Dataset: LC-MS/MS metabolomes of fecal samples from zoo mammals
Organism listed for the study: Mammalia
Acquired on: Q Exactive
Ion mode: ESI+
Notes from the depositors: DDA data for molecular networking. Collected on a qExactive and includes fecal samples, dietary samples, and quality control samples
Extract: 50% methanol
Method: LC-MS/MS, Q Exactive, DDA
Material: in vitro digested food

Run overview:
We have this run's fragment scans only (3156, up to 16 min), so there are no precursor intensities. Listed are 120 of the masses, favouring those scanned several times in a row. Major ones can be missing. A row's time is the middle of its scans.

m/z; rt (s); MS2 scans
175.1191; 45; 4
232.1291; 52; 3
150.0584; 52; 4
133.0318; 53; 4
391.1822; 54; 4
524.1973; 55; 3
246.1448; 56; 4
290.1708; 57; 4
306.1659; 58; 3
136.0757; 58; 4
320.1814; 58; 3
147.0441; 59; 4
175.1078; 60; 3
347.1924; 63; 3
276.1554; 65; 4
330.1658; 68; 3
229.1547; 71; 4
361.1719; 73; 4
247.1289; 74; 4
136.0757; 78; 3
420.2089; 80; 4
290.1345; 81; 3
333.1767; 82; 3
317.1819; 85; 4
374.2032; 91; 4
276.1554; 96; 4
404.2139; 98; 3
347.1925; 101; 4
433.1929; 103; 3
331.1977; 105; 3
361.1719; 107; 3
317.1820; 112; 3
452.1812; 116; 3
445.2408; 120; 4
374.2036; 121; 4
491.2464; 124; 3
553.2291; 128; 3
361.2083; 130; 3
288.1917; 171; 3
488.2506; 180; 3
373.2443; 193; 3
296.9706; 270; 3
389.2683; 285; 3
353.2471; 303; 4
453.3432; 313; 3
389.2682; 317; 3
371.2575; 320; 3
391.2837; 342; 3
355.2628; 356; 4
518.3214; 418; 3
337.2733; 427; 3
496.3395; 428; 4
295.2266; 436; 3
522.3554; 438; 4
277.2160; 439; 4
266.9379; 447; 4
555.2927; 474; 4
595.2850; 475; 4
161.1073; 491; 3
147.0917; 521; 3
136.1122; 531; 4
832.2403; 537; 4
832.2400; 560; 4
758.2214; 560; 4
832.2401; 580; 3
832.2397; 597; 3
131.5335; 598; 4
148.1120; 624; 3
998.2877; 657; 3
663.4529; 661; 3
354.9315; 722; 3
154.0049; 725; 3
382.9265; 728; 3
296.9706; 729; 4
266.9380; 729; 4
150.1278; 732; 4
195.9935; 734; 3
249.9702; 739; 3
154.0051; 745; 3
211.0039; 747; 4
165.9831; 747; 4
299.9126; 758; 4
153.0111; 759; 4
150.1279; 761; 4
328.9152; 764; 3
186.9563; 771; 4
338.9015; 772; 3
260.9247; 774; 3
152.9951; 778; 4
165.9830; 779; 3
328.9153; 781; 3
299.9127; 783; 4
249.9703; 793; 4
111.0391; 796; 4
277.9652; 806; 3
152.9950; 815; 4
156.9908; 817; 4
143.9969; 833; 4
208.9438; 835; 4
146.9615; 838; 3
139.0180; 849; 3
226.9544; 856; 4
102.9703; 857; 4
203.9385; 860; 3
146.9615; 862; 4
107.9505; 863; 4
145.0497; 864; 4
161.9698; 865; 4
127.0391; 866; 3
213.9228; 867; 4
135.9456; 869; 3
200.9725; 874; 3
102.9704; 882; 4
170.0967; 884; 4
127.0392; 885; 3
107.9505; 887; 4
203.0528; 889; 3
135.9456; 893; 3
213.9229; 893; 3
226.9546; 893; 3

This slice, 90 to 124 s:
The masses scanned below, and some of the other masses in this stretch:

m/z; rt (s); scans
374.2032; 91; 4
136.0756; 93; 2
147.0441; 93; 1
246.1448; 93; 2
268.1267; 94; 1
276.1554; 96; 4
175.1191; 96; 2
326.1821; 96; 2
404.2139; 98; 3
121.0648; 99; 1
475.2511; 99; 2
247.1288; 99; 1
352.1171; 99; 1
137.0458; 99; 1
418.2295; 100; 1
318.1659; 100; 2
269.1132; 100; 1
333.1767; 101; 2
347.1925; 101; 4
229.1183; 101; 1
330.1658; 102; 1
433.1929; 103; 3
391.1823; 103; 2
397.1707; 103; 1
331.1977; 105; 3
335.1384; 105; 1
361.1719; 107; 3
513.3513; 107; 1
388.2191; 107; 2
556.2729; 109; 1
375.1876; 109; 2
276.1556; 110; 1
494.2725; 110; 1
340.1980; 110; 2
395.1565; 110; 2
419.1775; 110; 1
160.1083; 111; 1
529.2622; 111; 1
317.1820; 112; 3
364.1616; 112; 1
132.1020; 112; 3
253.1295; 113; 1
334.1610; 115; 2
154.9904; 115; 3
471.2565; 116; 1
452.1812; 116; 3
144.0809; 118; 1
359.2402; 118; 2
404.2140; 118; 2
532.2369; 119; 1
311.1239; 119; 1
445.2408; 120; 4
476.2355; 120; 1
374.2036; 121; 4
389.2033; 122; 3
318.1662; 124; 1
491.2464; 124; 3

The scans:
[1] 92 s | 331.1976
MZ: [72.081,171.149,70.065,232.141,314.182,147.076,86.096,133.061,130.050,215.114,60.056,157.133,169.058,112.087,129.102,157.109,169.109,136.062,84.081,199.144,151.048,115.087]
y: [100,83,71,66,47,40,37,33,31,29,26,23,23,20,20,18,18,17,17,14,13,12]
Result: Likely formula C14H26N4O5 ([M+H]+, ion C14H27N4O5+). This scan alone may not settle the call. Confidence 0.82.
Peak formulas, by exact mass:
m/z 70.065 C4H8N+
m/z 72.081 C4H10N+
m/z 84.081 C5H10N+
m/z 86.096 C5H12N+
m/z 112.087 C5H10N3+
m/z 115.087 C5H11N2O+
m/z 129.102 C6H13N2O+
m/z 130.050 C5H8NO3+
m/z 133.061 C4H9N2O3+
m/z 147.076 C5H11N2O3+
m/z 157.109 C6H13N4O+
m/z 157.133 C8H17N2O+
m/z 169.109 C7H13N4O+
m/z 171.149 C9H19N2O+
m/z 199.144 C10H19N2O2+
m/z 215.114 C8H15N4O3+

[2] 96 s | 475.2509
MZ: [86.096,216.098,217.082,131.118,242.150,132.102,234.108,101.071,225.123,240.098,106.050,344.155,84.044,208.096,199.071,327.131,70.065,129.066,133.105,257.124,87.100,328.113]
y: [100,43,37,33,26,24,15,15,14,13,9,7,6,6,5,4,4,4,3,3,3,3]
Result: Likely formula C19H34N6O8 ([M+H]+, ion C19H35N6O8+). Confidence 1.00.
Ranked candidates for C19H34N6O8 [M+H]+:
CC(C)CC(N)C(=O)NC(CCC(N)=O)C(=O)NC(CCC(N)=O)C(=O)NC(CO)C(=O)O (in silico), p=8%
CCC(C)C(N)C(=O)NC(CCC(N)=O)C(=O)NC(CCC(N)=O)C(=O)NC(CO)C(=O)O (in silico), p=4%
none of these, p=88%
Peak formulas, by exact mass:
m/z 84.044 C4H6NO+
m/z 86.096 C5H12N+
m/z 101.071 C4H9N2O+
m/z 106.050 C3H8NO3+
m/z 131.118 C6H15N2O+
m/z 132.102 C6H14NO2+
m/z 199.071 C8H11N2O4+
m/z 208.096 C11H14NO3+
m/z 216.098 C8H14N3O4+
m/z 217.082 C8H13N2O5+
m/z 225.123 C11H17N2O3+
m/z 234.108 C8H16N3O5+
m/z 240.098 C10H14N3O4+
m/z 242.150 C11H20N3O3+
m/z 344.155 C13H22N5O6+

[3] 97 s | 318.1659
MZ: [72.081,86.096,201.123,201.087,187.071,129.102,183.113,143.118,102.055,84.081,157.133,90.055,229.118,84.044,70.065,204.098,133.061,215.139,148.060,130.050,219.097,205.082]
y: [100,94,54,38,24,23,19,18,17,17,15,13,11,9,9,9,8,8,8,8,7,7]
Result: Likely formula C13H23N3O6 ([M+H]+, ion C13H24N3O6+). Confidence 0.99. Class: Polypeptides.
Ranked candidates for C13H23N3O6 [M+H]+:
Val-Ala-Glu, CC(NC(=O)C(N)C(C)C)C(=O)NC(CCC(=O)O)C(=O)O, p=18%
none of these, p=82%
Peak formulas, by exact mass:
m/z 70.065 C4H8N+
m/z 72.081 C4H10N+
m/z 84.044 C4H6NO+
m/z 84.081 C5H10N+
m/z 86.096 C5H12N+
m/z 90.055 C3H8NO2+
m/z 102.055 C4H8NO2+
m/z 129.102 C6H13N2O+
m/z 130.050 C5H8NO3+
m/z 133.061 C4H9N2O3+
m/z 143.118 C7H15N2O+
m/z 148.060 C5H10NO4+
m/z 157.133 C8H17N2O+
m/z 183.113 C9H15N2O2+
m/z 187.071 C7H11N2O4+
m/z 201.087 C8H13N2O4+
m/z 201.123 C9H17N2O3+
m/z 204.098 C7H14N3O4+
m/z 205.082 C7H13N2O5+
m/z 215.139 C10H19N2O3+
m/z 219.097 C8H15N2O5+ loss of C5H9NO
m/z 229.118 C10H17N2O4+ loss of C3H7NO2

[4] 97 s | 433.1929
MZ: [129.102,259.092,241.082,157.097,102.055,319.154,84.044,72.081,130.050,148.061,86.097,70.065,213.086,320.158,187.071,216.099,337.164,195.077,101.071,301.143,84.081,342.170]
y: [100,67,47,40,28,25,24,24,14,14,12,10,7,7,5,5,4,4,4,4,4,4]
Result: Likely formula C17H28N4O9 ([M+H]+, ion C17H29N4O9+). Confidence 0.98.
Ranked candidates for C17H28N4O9 [M+H]+:
CC(C)C(NC(=O)CN)C(=O)NC(CCC(=O)O)C(=O)NC(CCC(=O)O)C(=O)O (in silico), p=12%
CCCC(NC(=O)CN)C(=O)NC(CCC(=O)O)C(=O)NC(CCC(=O)O)C(=O)O (in silico), p=3%
none of these, p=85%
Peak formulas, by exact mass:
m/z 70.065 C4H8N+
m/z 72.081 C4H10N+
m/z 84.044 C4H6NO+
m/z 86.097 C5H12N+
m/z 102.055 C4H8NO2+
m/z 129.102 C6H13N2O+
m/z 130.050 C5H8NO3+
m/z 148.061 C5H10NO4+
m/z 157.097 C7H13N2O2+
m/z 187.071 C7H11N2O4+
m/z 213.086 C9H13N2O4+
m/z 241.082 C10H13N2O5+
m/z 259.092 C10H15N2O6+

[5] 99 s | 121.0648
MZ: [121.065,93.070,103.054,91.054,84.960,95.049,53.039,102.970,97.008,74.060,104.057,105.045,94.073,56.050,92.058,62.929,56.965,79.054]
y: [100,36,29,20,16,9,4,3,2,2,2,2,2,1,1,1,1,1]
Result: Composition C8H9O+; not identified further. Confidence 1.00.
Peak formulas, by exact mass:
m/z 53.039 C4H5+ loss of C4H4O
m/z 91.054 C7H7+ loss of CH2O
m/z 93.070 C7H9+ loss of CO
m/z 95.049 C6H7O+ loss of C2H2
m/z 103.054 C8H7+ loss of H2O
m/z 121.065 precursor

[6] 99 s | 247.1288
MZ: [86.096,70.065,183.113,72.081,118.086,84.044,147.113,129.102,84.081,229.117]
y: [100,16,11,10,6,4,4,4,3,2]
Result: Likely formula C10H18N2O5 ([M+H]+, ion C10H19N2O5+). Confidence 0.97.
Ranked candidates for C10H18N2O5 [M+H]+:
Ile-Asp, CCC(C)C(N)C(=O)NC(CC(=O)O)C(=O)O, p=14%
Leu-Asp, CC(C)CC(N)C(=O)NC(CC(=O)O)C(=O)O, p=12%
Asp-Ile, CCC(C)C(NC(=O)C(N)CC(=O)O)C(=O)O, p=3%
none of these, p=71%
Peak formulas, by exact mass:
m/z 70.065 C4H8N+
m/z 72.081 C4H10N+
m/z 84.044 C4H6NO+
m/z 86.096 C5H12N+
m/z 118.086 C5H12NO2+
m/z 183.113 C9H15N2O2+ loss of CH2O2 + H2O

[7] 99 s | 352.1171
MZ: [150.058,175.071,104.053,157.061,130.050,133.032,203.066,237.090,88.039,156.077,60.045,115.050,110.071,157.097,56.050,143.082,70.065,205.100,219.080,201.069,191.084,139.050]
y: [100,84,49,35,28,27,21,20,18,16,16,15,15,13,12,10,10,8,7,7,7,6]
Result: [M+H]+ of C12H21N3O7S; a weak lead is Asp-Ser-Met, CSCCC(NC(=O)C(CO)NC(=O)C(N)CC(=O)O)C(=O)O or something close to it. Confidence 0.51. Class: Polypeptides.
Peak formulas, by exact mass:
m/z 56.050 C3H6N+
m/z 60.045 C2H6NO+
m/z 70.065 C4H8N+
m/z 88.039 C3H6NO2+
m/z 104.053 C4H10NS+
m/z 110.071 C5H8N3+
m/z 115.050 C4H7N2O2+
m/z 130.050 C5H8NO3+
m/z 133.032 C5H9O2S+
m/z 139.050 C6H7N2O2+
m/z 143.082 C6H11N2O2+
m/z 150.058 C5H12NO2S+
m/z 156.077 C6H10N3O2+
m/z 157.061 C6H9N2O3+
m/z 157.097 C7H13N2O2+
m/z 175.071 C6H11N2O4+
m/z 191.084 C7H15N2O2S+
m/z 201.069 C8H13N2O2S+
m/z 203.066 C7H11N2O5+
m/z 205.100 C8H17N2O2S+
m/z 219.080 C8H15N2O3S+
m/z 237.090 C8H17N2O4S+

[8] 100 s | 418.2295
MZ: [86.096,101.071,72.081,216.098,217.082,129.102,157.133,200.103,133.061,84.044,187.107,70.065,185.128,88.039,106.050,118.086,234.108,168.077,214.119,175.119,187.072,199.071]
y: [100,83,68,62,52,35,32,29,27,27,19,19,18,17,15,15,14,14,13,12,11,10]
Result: Likely formula C17H31N5O7 ([M+H]+, ion C17H32N5O7+). Confidence 0.86. Class: Polypeptides.
Peak formulas, by exact mass:
m/z 70.065 C4H8N+
m/z 72.081 C4H10N+
m/z 84.044 C4H6NO+
m/z 86.096 C5H12N+
m/z 88.039 C3H6NO2+
m/z 101.071 C4H9N2O+
m/z 106.050 C3H8NO3+
m/z 118.086 C5H12NO2+
m/z 129.102 C6H13N2O+
m/z 133.061 C4H9N2O3+
m/z 157.133 C8H17N2O+
m/z 168.077 C7H10N3O2+
m/z 175.119 C6H15N4O2+
m/z 185.128 C9H17N2O2+
m/z 187.072 C7H11N2O4+
m/z 187.107 C8H15N2O3+
m/z 199.071 C8H11N2O4+
m/z 200.103 C8H14N3O3+
m/z 214.119 C9H16N3O3+
m/z 216.098 C8H14N3O4+
m/z 217.082 C8H13N2O5+
m/z 234.108 C8H16N3O5+

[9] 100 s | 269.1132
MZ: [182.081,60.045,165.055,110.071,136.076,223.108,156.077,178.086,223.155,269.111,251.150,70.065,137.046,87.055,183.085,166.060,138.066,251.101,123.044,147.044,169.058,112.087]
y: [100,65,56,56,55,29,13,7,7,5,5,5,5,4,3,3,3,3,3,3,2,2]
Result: C12H16N2O5, [M+H]+: Ser-Tyr or an isomer (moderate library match). c1(O)ccc(CC(NC(=O)C(N)CO)C(=O)O)cc1.
Peak formulas, by exact mass:
m/z 60.045 C2H6NO+
m/z 87.055 C3H7N2O+
m/z 123.044 C7H7O2+
m/z 136.076 C8H10NO+
m/z 147.044 C9H7O2+
m/z 165.055 C9H9O3+
m/z 178.086 C10H12NO2+ loss of C2H5NO3
m/z 182.081 C9H12NO3+ loss of C3H5NO2
m/z 223.108 C11H15N2O3+ loss of CH2O2
m/z 269.111 precursor

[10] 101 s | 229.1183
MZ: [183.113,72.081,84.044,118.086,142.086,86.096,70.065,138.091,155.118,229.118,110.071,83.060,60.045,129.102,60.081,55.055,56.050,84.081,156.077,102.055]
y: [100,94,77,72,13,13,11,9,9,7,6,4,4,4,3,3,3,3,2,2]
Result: Comes out with scan 6, and the two masses fit one molecule, C10H18N2O5, as [M+H]+ there and [M+H-H2O]+ here. So this ion is probably C10H17N2O4+.
Peak formulas, by exact mass:
m/z 70.065 C4H8N+
m/z 72.081 C4H10N+
m/z 83.060 C4H7N2+
m/z 84.044 C4H6NO+
m/z 86.096 C5H12N+
m/z 118.086 C5H12NO2+
m/z 138.091 C8H12NO+ loss of C2H5NO3
m/z 142.086 C7H12NO2+ loss of C3H5NO2
m/z 155.118 C8H15N2O+ loss of C2H2O3
m/z 183.113 C9H15N2O2+ loss of CH2O2
m/z 229.118 precursor

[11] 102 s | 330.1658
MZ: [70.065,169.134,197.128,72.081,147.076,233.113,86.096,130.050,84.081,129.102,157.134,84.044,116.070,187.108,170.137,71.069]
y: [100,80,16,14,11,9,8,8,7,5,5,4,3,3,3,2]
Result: Likely Pro-Val-Asp, CC(C)C(NC(=O)C1CCCN1)C(=O)NC(CC(=O)O)C(=O)O or a close isomer (C14H23N3O6, [M+H]+). Confidence 0.71.
Peak formulas, by exact mass:
m/z 70.065 C4H8N+
m/z 72.081 C4H10N+
m/z 84.081 C5H10N+
m/z 86.096 C5H12N+
m/z 129.102 C6H13N2O+
m/z 130.050 C5H8NO3+
m/z 147.076 C5H11N2O3+
m/z 157.134 C8H17N2O+
m/z 169.134 C9H17N2O+
m/z 197.128 C10H17N2O2+
m/z 233.113 C9H17N2O5+ loss of C5H7NO

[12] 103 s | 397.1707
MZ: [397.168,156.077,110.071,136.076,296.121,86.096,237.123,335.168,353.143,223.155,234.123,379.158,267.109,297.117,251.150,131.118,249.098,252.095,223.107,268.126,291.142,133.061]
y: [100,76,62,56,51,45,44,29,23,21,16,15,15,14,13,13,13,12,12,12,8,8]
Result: Fragments with one fitting formula: 156.077 C6H10N3O2+, 136.076 C8H10NO+, 131.118 C6H15N2O+, 110.071 C5H8N3+, 86.096 C5H12N+.

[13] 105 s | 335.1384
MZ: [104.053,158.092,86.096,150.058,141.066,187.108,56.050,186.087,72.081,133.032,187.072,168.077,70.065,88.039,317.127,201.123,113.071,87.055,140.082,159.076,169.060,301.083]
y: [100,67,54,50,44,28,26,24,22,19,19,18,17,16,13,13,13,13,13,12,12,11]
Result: Likely formula C12H22N4O5S ([M+H]+, ion C12H23N4O5S+). Confidence 0.99.
Ranked candidates for C12H22N4O5S [M+H]+:
Asn-Ala-Met, CSCCC(NC(=O)C(C)NC(=O)C(N)CC(N)=O)C(=O)O, p=45%
none of these, p=55%
Peak formulas, by exact mass:
m/z 56.050 C3H6N+
m/z 70.065 C4H8N+
m/z 72.081 C4H10N+
m/z 86.096 C5H12N+
m/z 87.055 C3H7N2O+
m/z 88.039 C3H6NO2+
m/z 104.053 C4H10NS+
m/z 113.071 C5H9N2O+
m/z 133.032 C5H9O2S+
m/z 140.082 C6H10N3O+
m/z 141.066 C6H9N2O2+
m/z 150.058 C5H12NO2S+
m/z 158.092 C6H12N3O2+
m/z 159.076 C6H11N2O3+
m/z 168.077 C7H10N3O2+
m/z 169.060 C7H9N2O3+
m/z 186.087 C7H12N3O3+
m/z 187.072 C7H11N2O4+
m/z 187.108 C8H15N2O3+
m/z 201.123 C9H17N2O3+
m/z 317.127 C12H21N4O4S+ loss of H2O

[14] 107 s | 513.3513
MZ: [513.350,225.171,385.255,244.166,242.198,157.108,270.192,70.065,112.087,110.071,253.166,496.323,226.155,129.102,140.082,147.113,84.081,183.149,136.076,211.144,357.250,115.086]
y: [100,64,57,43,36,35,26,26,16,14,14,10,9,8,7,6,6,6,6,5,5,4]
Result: Tentative composition C23H45N8O5+. Confidence 0.59.
Peak formulas, by exact mass:
m/z 70.065 C4H8N+
m/z 84.081 C5H10N+
m/z 110.071 C5H8N3+
m/z 112.087 C5H10N3+
m/z 115.086 C5H11N2O+
m/z 129.102 C6H13N2O+
m/z 136.076 C8H10NO+
m/z 140.082 C6H10N3O+
m/z 147.113 C6H15N2O2+
m/z 157.108 C6H13N4O+
m/z 183.149 C10H19N2O+
m/z 211.144 C11H19N2O2+
m/z 225.171 C11H21N4O+
m/z 226.155 C11H20N3O2+
m/z 242.198 C11H24N5O+
m/z 244.166 C11H22N3O3+
m/z 253.166 C12H21N4O2+
m/z 270.192 C12H24N5O2+
m/z 357.250 C17H33N4O4+
m/z 385.255 C17H33N6O4+
m/z 496.323 C23H42N7O5+ loss of NH3
m/z 513.350 precursor

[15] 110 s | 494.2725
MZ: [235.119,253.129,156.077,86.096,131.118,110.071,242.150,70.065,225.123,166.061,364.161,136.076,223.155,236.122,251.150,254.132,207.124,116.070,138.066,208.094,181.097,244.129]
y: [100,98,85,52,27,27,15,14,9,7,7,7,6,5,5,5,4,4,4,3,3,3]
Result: Likely formula C22H35N7O6 ([M+H]+, ion C22H36N7O6+). Confidence 0.98.
Ranked candidates for C22H35N7O6 [M+H]+:
CC(C)CC(N)C(=O)NC(CCC(N)=O)C(=O)N1CCCC1C(=O)NC(Cc1cnc[nH]1)C(=O)O (in silico), p=8%
CCC(C)C(N)C(=O)NC(CCC(N)=O)C(=O)N1CCCC1C(=O)NC(Cc1cnc[nH]1)C(=O)O (in silico), p=5%
none of these, p=87%
Peak formulas, by exact mass:
m/z 70.065 C4H8N+
m/z 86.096 C5H12N+
m/z 110.071 C5H8N3+
m/z 131.118 C6H15N2O+
m/z 136.076 C8H10NO+
m/z 156.077 C6H10N3O2+
m/z 166.061 C7H8N3O2+
m/z 223.155 C11H19N4O+
m/z 225.123 C11H17N2O3+
m/z 235.119 C11H15N4O2+
m/z 242.150 C11H20N3O3+
m/z 251.150 C12H19N4O2+
m/z 253.129 C11H17N4O3+
m/z 364.161 C16H22N5O5+

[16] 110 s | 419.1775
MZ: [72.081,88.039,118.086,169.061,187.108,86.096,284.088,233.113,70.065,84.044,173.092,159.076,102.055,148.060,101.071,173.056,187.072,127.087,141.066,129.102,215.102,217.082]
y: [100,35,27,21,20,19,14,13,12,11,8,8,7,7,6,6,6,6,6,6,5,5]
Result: Likely formula C16H26N4O9 ([M+H]+, ion C16H27N4O9+). This scan alone may not settle the call. Confidence 0.75.
Ranked candidates for C16H26N4O9 [M+H]+:
CC(C)C(N)C(=O)NCC(=O)NC(CC(=O)O)C(=O)NC(CCC(=O)O)C(=O)O, p=39%
none of these, p=61%
Peak formulas, by exact mass:
m/z 70.065 C4H8N+
m/z 72.081 C4H10N+
m/z 84.044 C4H6NO+
m/z 86.096 C5H12N+
m/z 88.039 C3H6NO2+
m/z 101.071 C4H9N2O+
m/z 102.055 C4H8NO2+
m/z 118.086 C5H12NO2+
m/z 127.087 C6H11N2O+
m/z 129.102 C6H13N2O+
m/z 141.066 C6H9N2O2+
m/z 148.060 C5H10NO4+
m/z 159.076 C6H11N2O3+
m/z 169.061 C7H9N2O3+
m/z 173.056 C6H9N2O4+
m/z 173.092 C7H13N2O3+
m/z 187.072 C7H11N2O4+
m/z 187.108 C8H15N2O3+
m/z 215.102 C9H15N2O4+
m/z 217.082 C8H13N2O5+
m/z 233.113 C9H17N2O5+
m/z 284.088 C11H14N3O6+

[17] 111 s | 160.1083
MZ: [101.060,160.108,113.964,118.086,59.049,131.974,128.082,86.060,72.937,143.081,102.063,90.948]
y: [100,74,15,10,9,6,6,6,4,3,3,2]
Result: Likely formula C6H13N3O2 ([M+H]+, ion C6H14N3O2+). Confidence 0.97. Class: Carboxylic acids and derivatives.
Ranked candidates for C6H13N3O2 [M+H]+:
Guanidinobutyric acid methyl ester, COC(=O)CCCNC(=N)N, p=37%
delta-guanidinovaleric acid, N=C(N)NCCCCC(=O)O, p=7%
none of these, p=56%
Peak formulas, by exact mass:
m/z 59.049 C3H7O+
m/z 86.060 C4H8NO+ loss of C2H6N2O
m/z 101.060 C5H9O2+ loss of CH5N3
m/z 118.086 C5H12NO2+ loss of CH2N2
m/z 128.082 C5H10N3O+ loss of CH4O
m/z 160.108 precursor

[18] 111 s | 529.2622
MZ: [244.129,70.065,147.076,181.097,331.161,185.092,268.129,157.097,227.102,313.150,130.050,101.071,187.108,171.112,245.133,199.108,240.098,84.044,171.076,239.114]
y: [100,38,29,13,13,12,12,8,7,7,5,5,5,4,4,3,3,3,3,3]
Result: Fragments with one fitting formula: 157.097 C7H13N2O2+, 147.076 C5H11N2O3+, 130.050 C5H8NO3+, 70.065 C4H8N+.

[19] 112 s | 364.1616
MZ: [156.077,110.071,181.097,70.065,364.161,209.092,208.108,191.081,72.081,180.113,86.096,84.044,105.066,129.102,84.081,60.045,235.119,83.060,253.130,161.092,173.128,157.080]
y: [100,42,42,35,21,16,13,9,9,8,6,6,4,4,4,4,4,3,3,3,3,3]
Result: Likely formula C16H21N5O5 ([M+H]+, ion C16H22N5O5+). Confidence 0.87. Class: Polypeptides.
Ranked candidates:
O=C1CCC(C(=O)N2CCCC2C(=O)NC(Cc2cnc[nH]2)C(=O)O)N1 as [M+H]+ (in silico), p=17%
NC(CCC(=O)O)C(=O)N1CCCC1C(=O)NC(Cc1cnc[nH]1)C(=O)O as [M+H-H2O]+, p=8%
O=C1CCC(C(=O)NC(CC2C=NC=N2)C(=O)N2CCCC2C(=O)O)N1 as [M+H]+, p=3%
none of these, p=72%
Peak formulas, by exact mass:
m/z 70.065 C4H8N+
m/z 72.081 C4H10N+
m/z 84.044 C4H6NO+
m/z 86.096 C5H12N+
m/z 105.066 C3H9N2O2+
m/z 110.071 C5H8N3+
m/z 129.102 C6H13N2O+
m/z 156.077 C6H10N3O2+
m/z 180.113 C9H14N3O+
m/z 181.097 C9H13N2O2+
m/z 191.081 C10H11N2O2+
m/z 208.108 C10H14N3O2+
m/z 209.092 C10H13N2O3+
m/z 364.161 precursor

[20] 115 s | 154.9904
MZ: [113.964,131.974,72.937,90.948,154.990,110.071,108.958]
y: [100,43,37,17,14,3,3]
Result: Reads as inorganic or metal-containing ion. Confidence 0.80.

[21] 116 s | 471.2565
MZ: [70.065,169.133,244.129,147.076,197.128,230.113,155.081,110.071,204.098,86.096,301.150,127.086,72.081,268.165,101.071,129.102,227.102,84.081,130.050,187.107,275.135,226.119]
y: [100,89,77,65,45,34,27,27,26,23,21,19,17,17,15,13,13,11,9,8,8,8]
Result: Tentative composition C20H35N6O7+. This ion alone may not settle the call. Confidence 0.77.
Peak formulas, by exact mass:
m/z 70.065 C4H8N+
m/z 72.081 C4H10N+
m/z 84.081 C5H10N+
m/z 86.096 C5H12N+
m/z 101.071 C4H9N2O+
m/z 110.071 C5H8N3+
m/z 127.086 C6H11N2O+
m/z 129.102 C6H13N2O+
m/z 130.050 C5H8NO3+
m/z 147.076 C5H11N2O3+
m/z 155.081 C7H11N2O2+
m/z 169.133 C9H17N2O+
m/z 187.107 C8H15N2O3+
m/z 197.128 C10H17N2O2+
m/z 204.098 C7H14N3O4+
m/z 226.119 C10H16N3O3+
m/z 227.102 C10H15N2O4+
m/z 230.113 C9H16N3O4+
m/z 244.129 C10H18N3O4+
m/z 268.165 C13H22N3O3+
m/z 275.135 C10H19N4O5+
m/z 301.150 C12H21N4O5+

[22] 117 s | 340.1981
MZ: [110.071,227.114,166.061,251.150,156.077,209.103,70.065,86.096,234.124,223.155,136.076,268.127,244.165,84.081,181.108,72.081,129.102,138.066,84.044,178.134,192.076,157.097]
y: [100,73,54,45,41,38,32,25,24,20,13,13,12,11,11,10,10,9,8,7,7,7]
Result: Likely formula C15H25N5O4 ([M+H]+, ion C15H26N5O4+). Confidence 0.92.
Ranked candidates for C15H25N5O4 [M+H]+:
CCC(C)C(NC(=O)C(Cc1cnc[nH]1)NC(=O)C(C)N)C(=O)O, p=9%
CC(C)CC(NC(=O)C(Cc1cnc[nH]1)NC(=O)C(C)N)C(=O)O, p=4%
none of these, p=87%
Peak formulas, by exact mass:
m/z 70.065 C4H8N+
m/z 72.081 C4H10N+
m/z 84.044 C4H6NO+
m/z 84.081 C5H10N+
m/z 86.096 C5H12N+
m/z 110.071 C5H8N3+
m/z 129.102 C6H13N2O+
m/z 136.076 C8H10NO+
m/z 138.066 C6H8N3O+
m/z 156.077 C6H10N3O2+
m/z 157.097 C7H13N2O2+
m/z 166.061 C7H8N3O2+
m/z 178.134 C10H16N3+
m/z 181.108 C8H13N4O+
m/z 192.076 C9H10N3O2+
m/z 209.103 C9H13N4O2+
m/z 223.155 C11H19N4O+
m/z 227.114 C9H15N4O3+
m/z 234.124 C12H16N3O2+
m/z 244.165 C11H22N3O3+ loss of C4H4N2O
m/z 251.150 C12H19N4O2+ loss of C3H7NO2

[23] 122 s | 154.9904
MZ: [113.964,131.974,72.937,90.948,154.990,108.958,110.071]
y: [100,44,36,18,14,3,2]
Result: Reads as inorganic or metal-containing ion. Confidence 0.80.

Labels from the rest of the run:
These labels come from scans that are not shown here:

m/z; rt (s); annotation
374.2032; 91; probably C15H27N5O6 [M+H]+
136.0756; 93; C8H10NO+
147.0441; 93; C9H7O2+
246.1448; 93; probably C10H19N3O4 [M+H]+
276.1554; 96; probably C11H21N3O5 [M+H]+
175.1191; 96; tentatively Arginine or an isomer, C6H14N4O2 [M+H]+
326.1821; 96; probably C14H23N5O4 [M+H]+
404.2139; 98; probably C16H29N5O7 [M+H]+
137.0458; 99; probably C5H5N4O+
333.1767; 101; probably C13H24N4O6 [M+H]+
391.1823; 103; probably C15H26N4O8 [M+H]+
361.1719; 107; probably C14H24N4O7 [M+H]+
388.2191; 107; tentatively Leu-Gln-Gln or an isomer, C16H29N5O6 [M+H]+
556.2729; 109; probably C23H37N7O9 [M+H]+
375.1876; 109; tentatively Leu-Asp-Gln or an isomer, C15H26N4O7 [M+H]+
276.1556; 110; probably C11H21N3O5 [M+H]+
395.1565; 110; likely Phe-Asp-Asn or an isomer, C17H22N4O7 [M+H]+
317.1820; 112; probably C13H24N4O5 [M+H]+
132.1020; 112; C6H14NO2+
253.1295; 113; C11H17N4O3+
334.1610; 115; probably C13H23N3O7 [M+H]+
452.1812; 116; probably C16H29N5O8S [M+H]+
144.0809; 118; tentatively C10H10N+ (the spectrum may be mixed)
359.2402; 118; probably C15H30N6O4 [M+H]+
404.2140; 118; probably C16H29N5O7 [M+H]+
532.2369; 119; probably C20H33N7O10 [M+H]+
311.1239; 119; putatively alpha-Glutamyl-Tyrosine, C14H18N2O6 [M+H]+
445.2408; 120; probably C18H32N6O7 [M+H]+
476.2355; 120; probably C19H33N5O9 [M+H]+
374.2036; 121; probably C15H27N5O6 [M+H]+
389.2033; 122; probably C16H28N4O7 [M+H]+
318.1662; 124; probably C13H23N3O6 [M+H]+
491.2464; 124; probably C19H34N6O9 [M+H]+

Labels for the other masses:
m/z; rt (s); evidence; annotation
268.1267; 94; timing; probably [M+Na]+ of the molecule that gives 246.1448 (C10H19N3O4)
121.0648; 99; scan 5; C8H9O+
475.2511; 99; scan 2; probably C19H34N6O8 [M+H]+
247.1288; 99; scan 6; probably C10H18N2O5 [M+H]+
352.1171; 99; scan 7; tentatively Asp-Ser-Met or an isomer, C12H21N3O7S [M+H]+
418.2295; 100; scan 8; probably C17H31N5O7 [M+H]+
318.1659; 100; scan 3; probably C13H23N3O6 [M+H]+
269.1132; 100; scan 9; tentatively Ser-Tyr or an isomer, C12H16N2O5 [M+H]+
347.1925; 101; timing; probably [M+NH4]+ of the molecule that gives 330.1658 (likely Pro-Val-Asp or an isomer)
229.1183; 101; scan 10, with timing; probably [M+H-H2O]+ of the molecule that gives 247.1288 (C10H18N2O5)
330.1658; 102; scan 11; likely Pro-Val-Asp or an isomer, C14H23N3O6 [M+H]+
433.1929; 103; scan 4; probably C17H28N4O9 [M+H]+
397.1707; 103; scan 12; unassigned
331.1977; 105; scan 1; probably C14H26N4O5 [M+H]+
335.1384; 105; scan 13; probably C12H22N4O5S [M+H]+
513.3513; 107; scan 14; tentatively C23H45N8O5+
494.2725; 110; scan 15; probably C22H35N7O6 [M+H]+
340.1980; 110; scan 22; probably C15H25N5O4 [M+H]+
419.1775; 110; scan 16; probably C16H26N4O9 [M+H]+
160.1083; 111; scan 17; probably C6H13N3O2 [M+H]+
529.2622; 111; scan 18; unassigned
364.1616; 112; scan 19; probably C16H21N5O5 [M+H]+
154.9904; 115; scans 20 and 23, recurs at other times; probably an inorganic or metal-containing ion (perhaps background, or a peak's tail)
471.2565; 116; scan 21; tentatively C20H35N6O7+

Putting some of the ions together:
- At 93 s, 2 masses probably come from one molecule, C10H19N3O4: 246.1448 [M+H]+ and 268.1267 [M+Na]+.
- At 99 s, 2 masses probably come from one molecule, C10H18N2O5: 247.1288 [M+H]+ and 229.1183 [M+H-H2O]+.
- At 102 s, 2 masses probably come from one molecule, likely Pro-Val-Asp or an isomer (C14H23N3O6): 330.1658 [M+H]+ and 347.1925 [M+NH4]+.